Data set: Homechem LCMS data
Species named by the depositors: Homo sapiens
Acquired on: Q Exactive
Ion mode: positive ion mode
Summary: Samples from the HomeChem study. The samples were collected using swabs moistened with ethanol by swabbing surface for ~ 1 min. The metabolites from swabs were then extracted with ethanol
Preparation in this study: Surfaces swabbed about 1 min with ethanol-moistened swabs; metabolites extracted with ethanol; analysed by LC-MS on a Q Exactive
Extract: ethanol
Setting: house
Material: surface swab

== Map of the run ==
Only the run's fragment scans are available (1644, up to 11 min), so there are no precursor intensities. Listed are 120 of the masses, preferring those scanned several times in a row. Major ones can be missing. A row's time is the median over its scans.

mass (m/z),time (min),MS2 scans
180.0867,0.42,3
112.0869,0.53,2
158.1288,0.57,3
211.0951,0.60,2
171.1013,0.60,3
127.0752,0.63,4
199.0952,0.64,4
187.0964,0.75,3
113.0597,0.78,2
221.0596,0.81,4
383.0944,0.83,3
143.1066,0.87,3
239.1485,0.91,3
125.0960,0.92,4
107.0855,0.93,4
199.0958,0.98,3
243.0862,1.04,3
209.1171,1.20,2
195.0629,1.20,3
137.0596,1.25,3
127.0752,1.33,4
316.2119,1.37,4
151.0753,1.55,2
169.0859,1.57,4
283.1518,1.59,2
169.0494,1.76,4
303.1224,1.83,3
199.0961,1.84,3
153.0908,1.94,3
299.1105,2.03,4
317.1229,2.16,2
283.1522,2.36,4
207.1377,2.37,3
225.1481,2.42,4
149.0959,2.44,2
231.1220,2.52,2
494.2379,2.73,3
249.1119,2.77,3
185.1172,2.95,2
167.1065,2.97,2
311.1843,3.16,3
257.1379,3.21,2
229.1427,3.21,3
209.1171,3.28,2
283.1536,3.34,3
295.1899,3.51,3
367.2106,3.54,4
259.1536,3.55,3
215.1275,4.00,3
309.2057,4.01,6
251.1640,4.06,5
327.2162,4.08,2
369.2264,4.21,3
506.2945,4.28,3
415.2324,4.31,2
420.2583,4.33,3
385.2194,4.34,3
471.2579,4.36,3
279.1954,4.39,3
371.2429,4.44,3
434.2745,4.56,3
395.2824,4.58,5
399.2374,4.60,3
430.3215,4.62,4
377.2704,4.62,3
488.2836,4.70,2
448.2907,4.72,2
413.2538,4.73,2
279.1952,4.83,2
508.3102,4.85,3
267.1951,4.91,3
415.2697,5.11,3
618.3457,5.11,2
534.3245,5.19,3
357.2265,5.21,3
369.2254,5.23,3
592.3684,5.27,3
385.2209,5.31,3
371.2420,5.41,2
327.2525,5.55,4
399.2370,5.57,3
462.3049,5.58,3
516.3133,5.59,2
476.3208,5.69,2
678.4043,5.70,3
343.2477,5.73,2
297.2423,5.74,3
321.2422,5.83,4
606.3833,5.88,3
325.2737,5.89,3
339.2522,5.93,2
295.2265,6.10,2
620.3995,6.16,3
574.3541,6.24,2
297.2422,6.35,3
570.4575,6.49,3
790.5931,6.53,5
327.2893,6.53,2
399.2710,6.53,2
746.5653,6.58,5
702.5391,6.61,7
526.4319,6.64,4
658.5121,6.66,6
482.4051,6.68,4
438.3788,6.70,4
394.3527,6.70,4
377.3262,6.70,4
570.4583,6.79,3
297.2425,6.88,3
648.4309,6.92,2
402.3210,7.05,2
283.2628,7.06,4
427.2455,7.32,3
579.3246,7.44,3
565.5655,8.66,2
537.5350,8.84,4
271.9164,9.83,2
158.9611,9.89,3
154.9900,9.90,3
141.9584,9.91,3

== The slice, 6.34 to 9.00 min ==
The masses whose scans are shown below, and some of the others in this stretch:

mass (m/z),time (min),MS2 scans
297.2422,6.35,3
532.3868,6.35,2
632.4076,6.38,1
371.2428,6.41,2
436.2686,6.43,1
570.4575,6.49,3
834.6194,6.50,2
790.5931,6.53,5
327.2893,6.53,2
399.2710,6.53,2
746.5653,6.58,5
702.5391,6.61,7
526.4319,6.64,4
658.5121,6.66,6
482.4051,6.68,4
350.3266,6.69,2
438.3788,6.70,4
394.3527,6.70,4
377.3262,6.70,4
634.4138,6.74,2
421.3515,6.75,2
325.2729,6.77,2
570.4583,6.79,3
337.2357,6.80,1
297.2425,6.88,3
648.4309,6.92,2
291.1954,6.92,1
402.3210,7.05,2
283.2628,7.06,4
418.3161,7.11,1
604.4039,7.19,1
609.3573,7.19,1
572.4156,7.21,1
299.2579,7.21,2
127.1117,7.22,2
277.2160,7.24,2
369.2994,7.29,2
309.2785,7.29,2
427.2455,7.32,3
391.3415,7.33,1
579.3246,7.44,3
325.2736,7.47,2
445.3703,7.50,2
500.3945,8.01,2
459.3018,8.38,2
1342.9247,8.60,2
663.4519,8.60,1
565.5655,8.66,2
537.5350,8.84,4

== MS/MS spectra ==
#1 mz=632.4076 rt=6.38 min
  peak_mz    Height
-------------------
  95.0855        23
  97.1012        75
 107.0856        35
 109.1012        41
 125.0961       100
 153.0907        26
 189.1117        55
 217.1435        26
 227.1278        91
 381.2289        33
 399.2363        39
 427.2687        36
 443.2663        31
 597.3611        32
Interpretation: Low-mass fragments fit 109.1012 C8H13+, 107.0856 C8H11+, 97.1012 C7H13+, 95.0855 C7H11+. Formula: undetermined. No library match.

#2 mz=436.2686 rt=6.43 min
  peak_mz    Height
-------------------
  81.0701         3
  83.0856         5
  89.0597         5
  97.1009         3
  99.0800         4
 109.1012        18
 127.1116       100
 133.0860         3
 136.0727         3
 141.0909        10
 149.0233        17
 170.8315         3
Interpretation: Ranked ion formulas (unconfirmed): C24H38NO6+, score 0.84. If C24H38NO6+: assigned product ions: 149.0233 C8H5O3+, 141.0909 C8H13O2+, 127.1116 C8H15O+, 109.1012 C8H13+, 83.0856 C6H11+. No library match.

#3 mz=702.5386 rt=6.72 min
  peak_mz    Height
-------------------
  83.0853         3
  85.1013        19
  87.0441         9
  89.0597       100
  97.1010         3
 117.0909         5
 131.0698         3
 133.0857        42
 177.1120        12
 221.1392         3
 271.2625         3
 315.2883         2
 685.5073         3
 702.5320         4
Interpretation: Ion C35H76NO12+, likely [M+NH4]+ of C35H72O12; structure open.
Candidates for C35H72O12 [M+NH4]+, with the chance of each:
- CCCCCCCCCCCCCOCCOCCOCCOCCOCCOCCOCCOCCOCCOCCOCCO 0.47
- CC(C)CCCCCCCCCCOCCOCCOCCOCCOCCOCCOCCOCCOCCOCCOCCO 0.04
- none of these 0.49
Peaks:
- 85.1013 C6H13+
- 87.0441 C4H7O2+
- 89.0597 C4H9O2+
- 117.0909 C6H13O2+
- 177.1120 C8H17O4+
- 702.5320 C35H76NO12+ (precursor)

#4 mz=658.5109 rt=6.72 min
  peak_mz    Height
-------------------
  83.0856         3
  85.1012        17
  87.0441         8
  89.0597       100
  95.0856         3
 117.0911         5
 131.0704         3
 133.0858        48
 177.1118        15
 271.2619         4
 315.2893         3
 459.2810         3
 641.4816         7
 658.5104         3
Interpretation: Tentatively C13-Alcohol-10-ethoxylate, CCCCCCCCCCCCCOCCOCCOCCOCCOCCOCCOCCOCCOCCOCCO or a related isomer (C33H68O11, [M+NH4]+).
Candidates for C33H68O11 [M+NH4]+, with the chance of each:
- C13-Alcohol-10-ethoxylate, CCCCCCCCCCCCCOCCOCCOCCOCCOCCOCCOCCOCCOCCOCCO 0.41
- CC(C)CCCCCCCCCCOCCOCCOCCOCCOCCOCCOCCOCCOCCOCCO 0.05
- none of these 0.54
Peaks:
- 85.1012 C6H13+
- 87.0441 C4H7O2+
- 89.0597 C4H9O2+
- 117.0911 C6H13O2+
- 177.1118 C8H17O4+
- 641.4816 C33H69O11+ (NH3 lost)
- 658.5104 C33H72NO11+ (precursor)

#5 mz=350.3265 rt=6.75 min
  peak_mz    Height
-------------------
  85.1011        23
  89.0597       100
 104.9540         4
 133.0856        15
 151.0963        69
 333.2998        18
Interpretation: Tentatively 2-[2-(2-tridecoxyethoxy)ethoxy]ethanol, CCCCCCCCCCCCCOCCOCCOCCO or a related isomer (C19H40O4, [M+NH4]+). Likely class: Organooxygen compounds.
Peaks:
- 85.1011 C6H13+
- 151.0963 C6H15O4+
- 333.2998 C19H41O4+ (NH3 lost)

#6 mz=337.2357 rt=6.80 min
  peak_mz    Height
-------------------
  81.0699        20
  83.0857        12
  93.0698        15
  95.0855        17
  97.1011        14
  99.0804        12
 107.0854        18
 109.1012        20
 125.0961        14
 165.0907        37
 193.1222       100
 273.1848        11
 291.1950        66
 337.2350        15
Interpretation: A weak lead: FA 18:4;O2 ethyl ester, C20H32O4, [M+H]+.
Peaks:
- 81.0699 C6H9+
- 83.0857 C6H11+
- 93.0698 C7H9+
- 95.0855 C7H11+
- 97.1011 C7H13+
- 99.0804 C6H11O+
- 107.0854 C8H11+
- 109.1012 C8H13+
- 165.0907 C10H13O2+
- 193.1222 C12H17O2+
- 273.1848 C18H25O2+
- 291.1950 C18H27O3+ (C2H6O lost)
- 337.2350 C20H33O4+ (precursor)

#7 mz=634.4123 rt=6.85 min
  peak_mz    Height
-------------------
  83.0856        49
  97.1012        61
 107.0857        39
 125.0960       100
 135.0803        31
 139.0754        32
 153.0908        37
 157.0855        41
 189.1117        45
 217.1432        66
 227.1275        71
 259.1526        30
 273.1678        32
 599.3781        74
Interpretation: Ion C32H60NO11+, likely [M+NH4]+ of C32H56O11; structure open.
Peaks:
- 83.0856 C6H11+
- 97.1012 C7H13+
- 107.0857 C8H11+
- 139.0754 C8H11O2+
- 153.0908 C9H13O2+
- 157.0855 C8H13O3+
- 189.1117 C9H17O4+
- 217.1432 C11H21O4+
- 227.1275 C12H19O4+
- 259.1526 C13H23O5+
- 599.3781 C32H55O10+ (H2O + NH3 lost)

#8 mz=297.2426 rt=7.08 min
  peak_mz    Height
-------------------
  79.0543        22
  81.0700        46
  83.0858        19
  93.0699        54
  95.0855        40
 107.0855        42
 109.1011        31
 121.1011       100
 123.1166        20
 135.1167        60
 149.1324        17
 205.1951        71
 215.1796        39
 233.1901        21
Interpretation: Ion C18H33O3+, likely [M+H]+ of C18H32O3; structure open.
Peaks:
- 79.0543 C6H7+
- 81.0700 C6H9+
- 83.0858 C6H11+
- 93.0699 C7H9+
- 95.0855 C7H11+
- 107.0855 C8H11+
- 109.1011 C8H13+
- 123.1166 C9H15+
- 135.1167 C10H15+
- 149.1324 C11H17+
- 205.1951 C15H25+ (C3H8O3 lost)
- 215.1796 C16H23+
- 233.1901 C16H25O+

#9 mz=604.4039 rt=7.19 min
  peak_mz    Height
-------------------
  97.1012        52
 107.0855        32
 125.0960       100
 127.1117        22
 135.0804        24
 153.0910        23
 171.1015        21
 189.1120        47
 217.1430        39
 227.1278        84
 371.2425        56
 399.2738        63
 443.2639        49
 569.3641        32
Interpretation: Ion C31H58NO10+, likely [M+NH4]+ of C31H54O10; structure open.
Peaks:
- 97.1012 C7H13+
- 107.0855 C8H11+
- 127.1117 C8H15O+
- 153.0910 C9H13O2+
- 171.1015 C9H15O3+
- 189.1120 C9H17O4+
- 217.1430 C11H21O4+
- 227.1278 C12H19O4+
- 371.2425 C20H35O6+
- 399.2738 C22H39O6+
- 443.2639 C23H39O8+

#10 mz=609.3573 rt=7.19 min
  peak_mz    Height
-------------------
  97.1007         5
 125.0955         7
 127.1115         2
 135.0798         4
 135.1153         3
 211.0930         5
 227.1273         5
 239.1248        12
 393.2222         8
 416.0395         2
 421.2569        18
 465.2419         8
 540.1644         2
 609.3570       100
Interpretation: Appears at about the same time as scan 9, and together they fit one molecule, C31H54O10, as [M+NH4]+ there and [M+Na]+ here. So this ion is probably C31H54NaO10+.
Peaks:
- 97.1007 C7H13+
- 127.1115 C8H15O+
- 211.0930 C9H16NaO4+
- 227.1273 C12H19O4+
- 239.1248 C11H20NaO4+
- 393.2222 C20H34NaO6+
- 609.3570 C31H54NaO10+ (precursor)

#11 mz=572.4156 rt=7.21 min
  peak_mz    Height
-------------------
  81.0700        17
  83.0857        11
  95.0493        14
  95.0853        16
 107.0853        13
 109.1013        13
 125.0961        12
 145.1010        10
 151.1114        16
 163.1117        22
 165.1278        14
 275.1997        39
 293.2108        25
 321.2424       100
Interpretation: Ion C31H58NO8+, likely [M+NH4]+ of C31H54O8; structure open.
Peaks:
- 81.0700 C6H9+
- 83.0857 C6H11+
- 95.0493 C6H7O+
- 95.0853 C7H11+
- 107.0853 C8H11+
- 109.1013 C8H13+
- 145.1010 C11H13+
- 151.1114 C10H15O+
- 163.1117 C11H15O+
- 165.1278 C11H17O+
- 275.1997 C18H27O2+
- 293.2108 C18H29O3+
- 321.2424 C20H33O3+

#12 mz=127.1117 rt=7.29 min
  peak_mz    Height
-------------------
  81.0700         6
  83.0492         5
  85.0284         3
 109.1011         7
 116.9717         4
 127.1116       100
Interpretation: Ion C8H15O+, likely [M+H]+ of C8H14O; structure open.
Candidates for C8H14O [M+H]+, with the chance of each:
- (5-methylcyclohex-3-en-1-yl)methanol, CC1C=CCC(CO)C1 0.10
- 2,4-dimethylcyclohex-2-en-1-ol, CC1=CC(C)CCC1O 0.06
- 1,3-dimethylcyclohex-3-en-1-ol, CC1=CCCC(C)(O)C1 0.05
- none of these 0.79
Peaks:
- 81.0700 C6H9+ (C2H6O lost)
- 83.0492 C5H7O+ (C3H8 lost)
- 109.1011 C8H13+ (H2O lost)
- 127.1116 C8H15O+ (precursor)

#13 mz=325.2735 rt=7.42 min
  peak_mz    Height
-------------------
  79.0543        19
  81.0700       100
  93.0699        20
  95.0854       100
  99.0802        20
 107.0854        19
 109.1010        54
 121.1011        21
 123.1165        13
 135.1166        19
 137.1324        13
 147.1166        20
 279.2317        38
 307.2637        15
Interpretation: Ion C20H37O3+, likely [M+H]+ of C20H36O3; structure open.
Peaks:
- 79.0543 C6H7+
- 81.0700 C6H9+
- 93.0699 C7H9+
- 95.0854 C7H11+
- 99.0802 C6H11O+
- 107.0854 C8H11+
- 109.1010 C8H13+
- 123.1165 C9H15+
- 135.1166 C10H15+
- 137.1324 C10H17+
- 147.1166 C11H15+
- 279.2317 C18H31O2+ (C2H6O lost)
- 307.2637 C20H35O2+ (H2O lost)

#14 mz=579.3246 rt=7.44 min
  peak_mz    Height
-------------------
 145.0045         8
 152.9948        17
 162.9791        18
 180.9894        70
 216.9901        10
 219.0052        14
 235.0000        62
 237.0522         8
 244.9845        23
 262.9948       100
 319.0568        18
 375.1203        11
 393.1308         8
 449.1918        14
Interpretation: Ion C28H52O10P+, likely [M+H]+ of C28H51O10P; structure open.
Candidates for C28H51O10P [M+H]+, with the chance of each:
- CCCCOC(=O)CC(C(=O)OCCCC)P(=O)(OCCCC)C(CC(=O)OCCCC)C(=O)OCCCC (in silico) 0.18
- none of these 0.82
Peaks:
- 145.0045 C5H6O3P+
- 152.9948 C3H6O5P+
- 162.9791 C4H4O5P+
- 180.9894 C4H6O6P+
- 216.9901 C7H6O6P+
- 219.0052 C7H8O6P+
- 235.0000 C7H8O7P+
- 237.0522 C8H14O6P+
- 244.9845 C8H6O7P+
- 262.9948 C8H8O8P+
- 393.1308 C16H26O9P+
- 449.1918 C20H34O9P+

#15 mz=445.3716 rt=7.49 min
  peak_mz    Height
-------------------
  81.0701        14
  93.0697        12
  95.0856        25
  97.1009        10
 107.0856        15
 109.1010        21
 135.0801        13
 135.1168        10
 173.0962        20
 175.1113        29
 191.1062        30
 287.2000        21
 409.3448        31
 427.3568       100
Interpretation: Low-mass fragments fit 135.1168 C10H15+, 109.1010 C8H13+, 107.0856 C8H11+, 97.1009 C7H13+, 95.0856 C7H11+, 93.0697 C7H9+, 81.0701 C6H9+. Formula: undetermined. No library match.

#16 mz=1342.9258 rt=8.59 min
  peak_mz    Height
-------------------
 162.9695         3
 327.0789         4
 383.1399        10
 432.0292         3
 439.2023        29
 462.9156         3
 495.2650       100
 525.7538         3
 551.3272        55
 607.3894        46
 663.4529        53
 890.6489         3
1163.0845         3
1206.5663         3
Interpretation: Ion formula probably C84H130NO8P2+. Another ion of the same compound would help confirm this. Much of the strong signal is not assigned to this ion.

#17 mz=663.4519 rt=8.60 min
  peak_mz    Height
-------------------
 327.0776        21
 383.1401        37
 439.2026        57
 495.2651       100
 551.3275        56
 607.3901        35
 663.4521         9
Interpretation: Neutral formula C42H63O4P ([M+H]+); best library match Tris(2,4-di-tert-butylphenyl)phosphate, SMILES CC(C)(C)c1ccc(OP(=O)(Oc2ccc(C(C)(C)C)cc2C(C)(C)C)Oc2ccc(C(C)(C)C)cc2C(C)(C)C)c(C(C)(C)C)c1.
Peaks:
- 383.1401 C22H24O4P+
- 439.2026 C26H32O4P+
- 495.2651 C30H40O4P+
- 551.3275 C34H48O4P+
- 607.3901 C38H56O4P+ (C4H8 lost)
- 663.4521 C42H64O4P+ (precursor)

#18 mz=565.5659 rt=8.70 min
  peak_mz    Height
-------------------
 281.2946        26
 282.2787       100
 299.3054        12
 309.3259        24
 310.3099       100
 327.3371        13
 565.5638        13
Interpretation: [M+H]+ of C36H72N2O2; probably N-[2-(hexadecanoylamino)ethyl]octadecanamide, CCCCCCCCCCCCCCCCCC(=O)NCCNC(=O)CCCCCCCCCCCCCCC or a near isomer.
Peaks:
- 281.2946 C18H37N2+
- 282.2787 C18H36NO+
- 299.3054 C18H39N2O+
- 309.3259 C20H41N2+
- 310.3099 C20H40NO+
- 327.3371 C20H43N2O+
- 565.5638 C36H73N2O2+ (precursor)

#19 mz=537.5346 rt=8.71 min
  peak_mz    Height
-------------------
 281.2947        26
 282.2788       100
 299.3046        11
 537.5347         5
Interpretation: [M+H]+ of C34H68N2O2; probably N-[2-(hexadecanoylamino)ethyl]hexadecanamide, CCCCCCCCCCCCCCCC(=O)NCCNC(=O)CCCCCCCCCCCCCCC or a near isomer. Likely class: Fatty Acyls.
Peaks:
- 281.2947 C18H37N2+
- 282.2788 C18H36NO+
- 299.3046 C18H39N2O+
- 537.5347 C34H69N2O2+ (precursor)

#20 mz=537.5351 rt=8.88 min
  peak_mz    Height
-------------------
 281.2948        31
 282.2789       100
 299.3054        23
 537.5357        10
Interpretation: [M+H]+ of C34H68N2O2; probably N-[2-(hexadecanoylamino)ethyl]hexadecanamide, CCCCCCCCCCCCCCCC(=O)NCCNC(=O)CCCCCCCCCCCCCCC or a near isomer. Likely class: Fatty Acyls.
Peaks:
- 281.2948 C18H37N2+
- 282.2789 C18H36NO+
- 299.3054 C18H39N2O+
- 537.5357 C34H69N2O2+ (precursor)

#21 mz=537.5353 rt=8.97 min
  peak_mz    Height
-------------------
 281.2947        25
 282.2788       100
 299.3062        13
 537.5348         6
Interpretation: [M+H]+ of C34H68N2O2; probably N-[2-(hexadecanoylamino)ethyl]hexadecanamide, CCCCCCCCCCCCCCCC(=O)NCCNC(=O)CCCCCCCCCCCCCCC or a near isomer.
Peaks:
- 281.2947 C18H37N2+
- 282.2788 C18H36NO+
- 299.3062 C18H39N2O+
- 537.5348 C34H69N2O2+ (precursor)

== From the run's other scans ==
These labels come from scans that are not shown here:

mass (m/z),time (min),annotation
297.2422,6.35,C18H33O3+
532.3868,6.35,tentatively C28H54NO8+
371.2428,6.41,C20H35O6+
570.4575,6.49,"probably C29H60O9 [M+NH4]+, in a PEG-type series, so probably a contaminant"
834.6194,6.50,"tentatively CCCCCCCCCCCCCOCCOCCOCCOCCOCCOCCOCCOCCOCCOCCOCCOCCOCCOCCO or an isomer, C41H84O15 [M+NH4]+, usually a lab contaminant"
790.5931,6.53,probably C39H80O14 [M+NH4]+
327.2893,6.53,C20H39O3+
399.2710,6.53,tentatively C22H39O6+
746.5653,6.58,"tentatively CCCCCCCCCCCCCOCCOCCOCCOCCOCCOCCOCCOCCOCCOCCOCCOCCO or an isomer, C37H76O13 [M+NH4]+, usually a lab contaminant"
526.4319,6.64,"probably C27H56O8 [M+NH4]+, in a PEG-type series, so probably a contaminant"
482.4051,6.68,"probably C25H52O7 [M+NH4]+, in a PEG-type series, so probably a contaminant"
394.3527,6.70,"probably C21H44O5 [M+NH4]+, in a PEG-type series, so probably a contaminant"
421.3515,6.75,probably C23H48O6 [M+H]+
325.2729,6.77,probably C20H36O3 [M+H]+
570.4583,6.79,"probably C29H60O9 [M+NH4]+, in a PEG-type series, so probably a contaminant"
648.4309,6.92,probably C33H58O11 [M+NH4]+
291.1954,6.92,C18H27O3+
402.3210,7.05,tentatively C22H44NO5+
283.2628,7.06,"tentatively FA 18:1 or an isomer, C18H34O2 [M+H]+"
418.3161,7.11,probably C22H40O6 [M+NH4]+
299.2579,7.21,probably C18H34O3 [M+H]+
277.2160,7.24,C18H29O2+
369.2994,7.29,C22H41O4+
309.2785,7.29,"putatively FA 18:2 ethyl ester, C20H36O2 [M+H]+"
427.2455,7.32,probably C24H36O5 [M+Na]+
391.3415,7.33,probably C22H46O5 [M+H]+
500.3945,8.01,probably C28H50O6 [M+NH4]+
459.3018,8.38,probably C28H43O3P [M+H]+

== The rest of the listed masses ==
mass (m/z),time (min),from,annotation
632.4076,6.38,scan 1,unknown
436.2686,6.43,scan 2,unknown
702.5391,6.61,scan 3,probably C35H72O12 [M+NH4]+
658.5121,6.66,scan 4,"tentatively C13-Alcohol-10-ethoxylate or an isomer, C33H68O11 [M+NH4]+, usually a lab contaminant"
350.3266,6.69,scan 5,"tentatively 2-[2-(2-tridecoxyethoxy)ethoxy]ethanol or an isomer, C19H40O4 [M+NH4]+, usually a lab contaminant"
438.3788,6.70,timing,probably [M+NH4]+ of the molecule that gives 421.3515 (C23H48O6)
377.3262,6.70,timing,"probably [M+H]+ of the molecule that gives 394.3527 (C21H44O5), in a PEG-type series, so probably a contaminant"
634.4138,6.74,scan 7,probably C32H56O11 [M+NH4]+
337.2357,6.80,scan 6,"tentatively FA 18:4;O2 ethyl ester, C20H32O4 [M+H]+"
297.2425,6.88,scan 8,probably C18H32O3 [M+H]+
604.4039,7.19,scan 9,probably C31H54O10 [M+NH4]+
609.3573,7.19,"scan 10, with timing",probably [M+Na]+ of the molecule that gives 604.4039 (C31H54O10)
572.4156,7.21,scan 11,probably C31H54O8 [M+NH4]+
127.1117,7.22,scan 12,probably C8H14O [M+H]+
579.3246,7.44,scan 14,probably C28H51O10P [M+H]+
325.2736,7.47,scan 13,probably C20H36O3 [M+H]+
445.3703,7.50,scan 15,unknown
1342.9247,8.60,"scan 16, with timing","probably [2M+NH4]+ of the molecule that gives 663.4519 (putatively Tris(2,4-di-tert-butylphenyl)phosphate), usually a lab contaminant"
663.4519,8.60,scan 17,"putatively Tris(2,4-di-tert-butylphenyl)phosphate, C42H63O4P [M+H]+, usually a lab contaminant"
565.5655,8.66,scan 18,"likely N-[2-(hexadecanoylamino)ethyl]octadecanamide or an isomer, C36H72N2O2 [M+H]+, usually a lab contaminant"
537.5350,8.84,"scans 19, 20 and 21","likely N-[2-(hexadecanoylamino)ethyl]hexadecanamide or an isomer, C34H68N2O2 [M+H]+, usually a lab contaminant"

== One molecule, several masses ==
- At 6.70 min, 2 masses probably come from one molecule, C21H44O5, in a PEG-type series, so probably a contaminant: 394.3527 [M+NH4]+ and 377.3262 [M+H]+.
- At 6.75 min, 2 masses probably come from one molecule, C23H48O6: 421.3515 [M+H]+ and 438.3788 [M+NH4]+.
- At 7.19 min, 2 masses probably come from one molecule, C31H54O10: 604.4039 [M+NH4]+ and 609.3573 [M+Na]+.
- At 8.60 min, 2 masses probably come from one molecule, putatively Tris(2,4-di-tert-butylphenyl)phosphate (C42H63O4P), usually a lab contaminant: 663.4519 [M+H]+ and 1342.9247 [2M+NH4]+.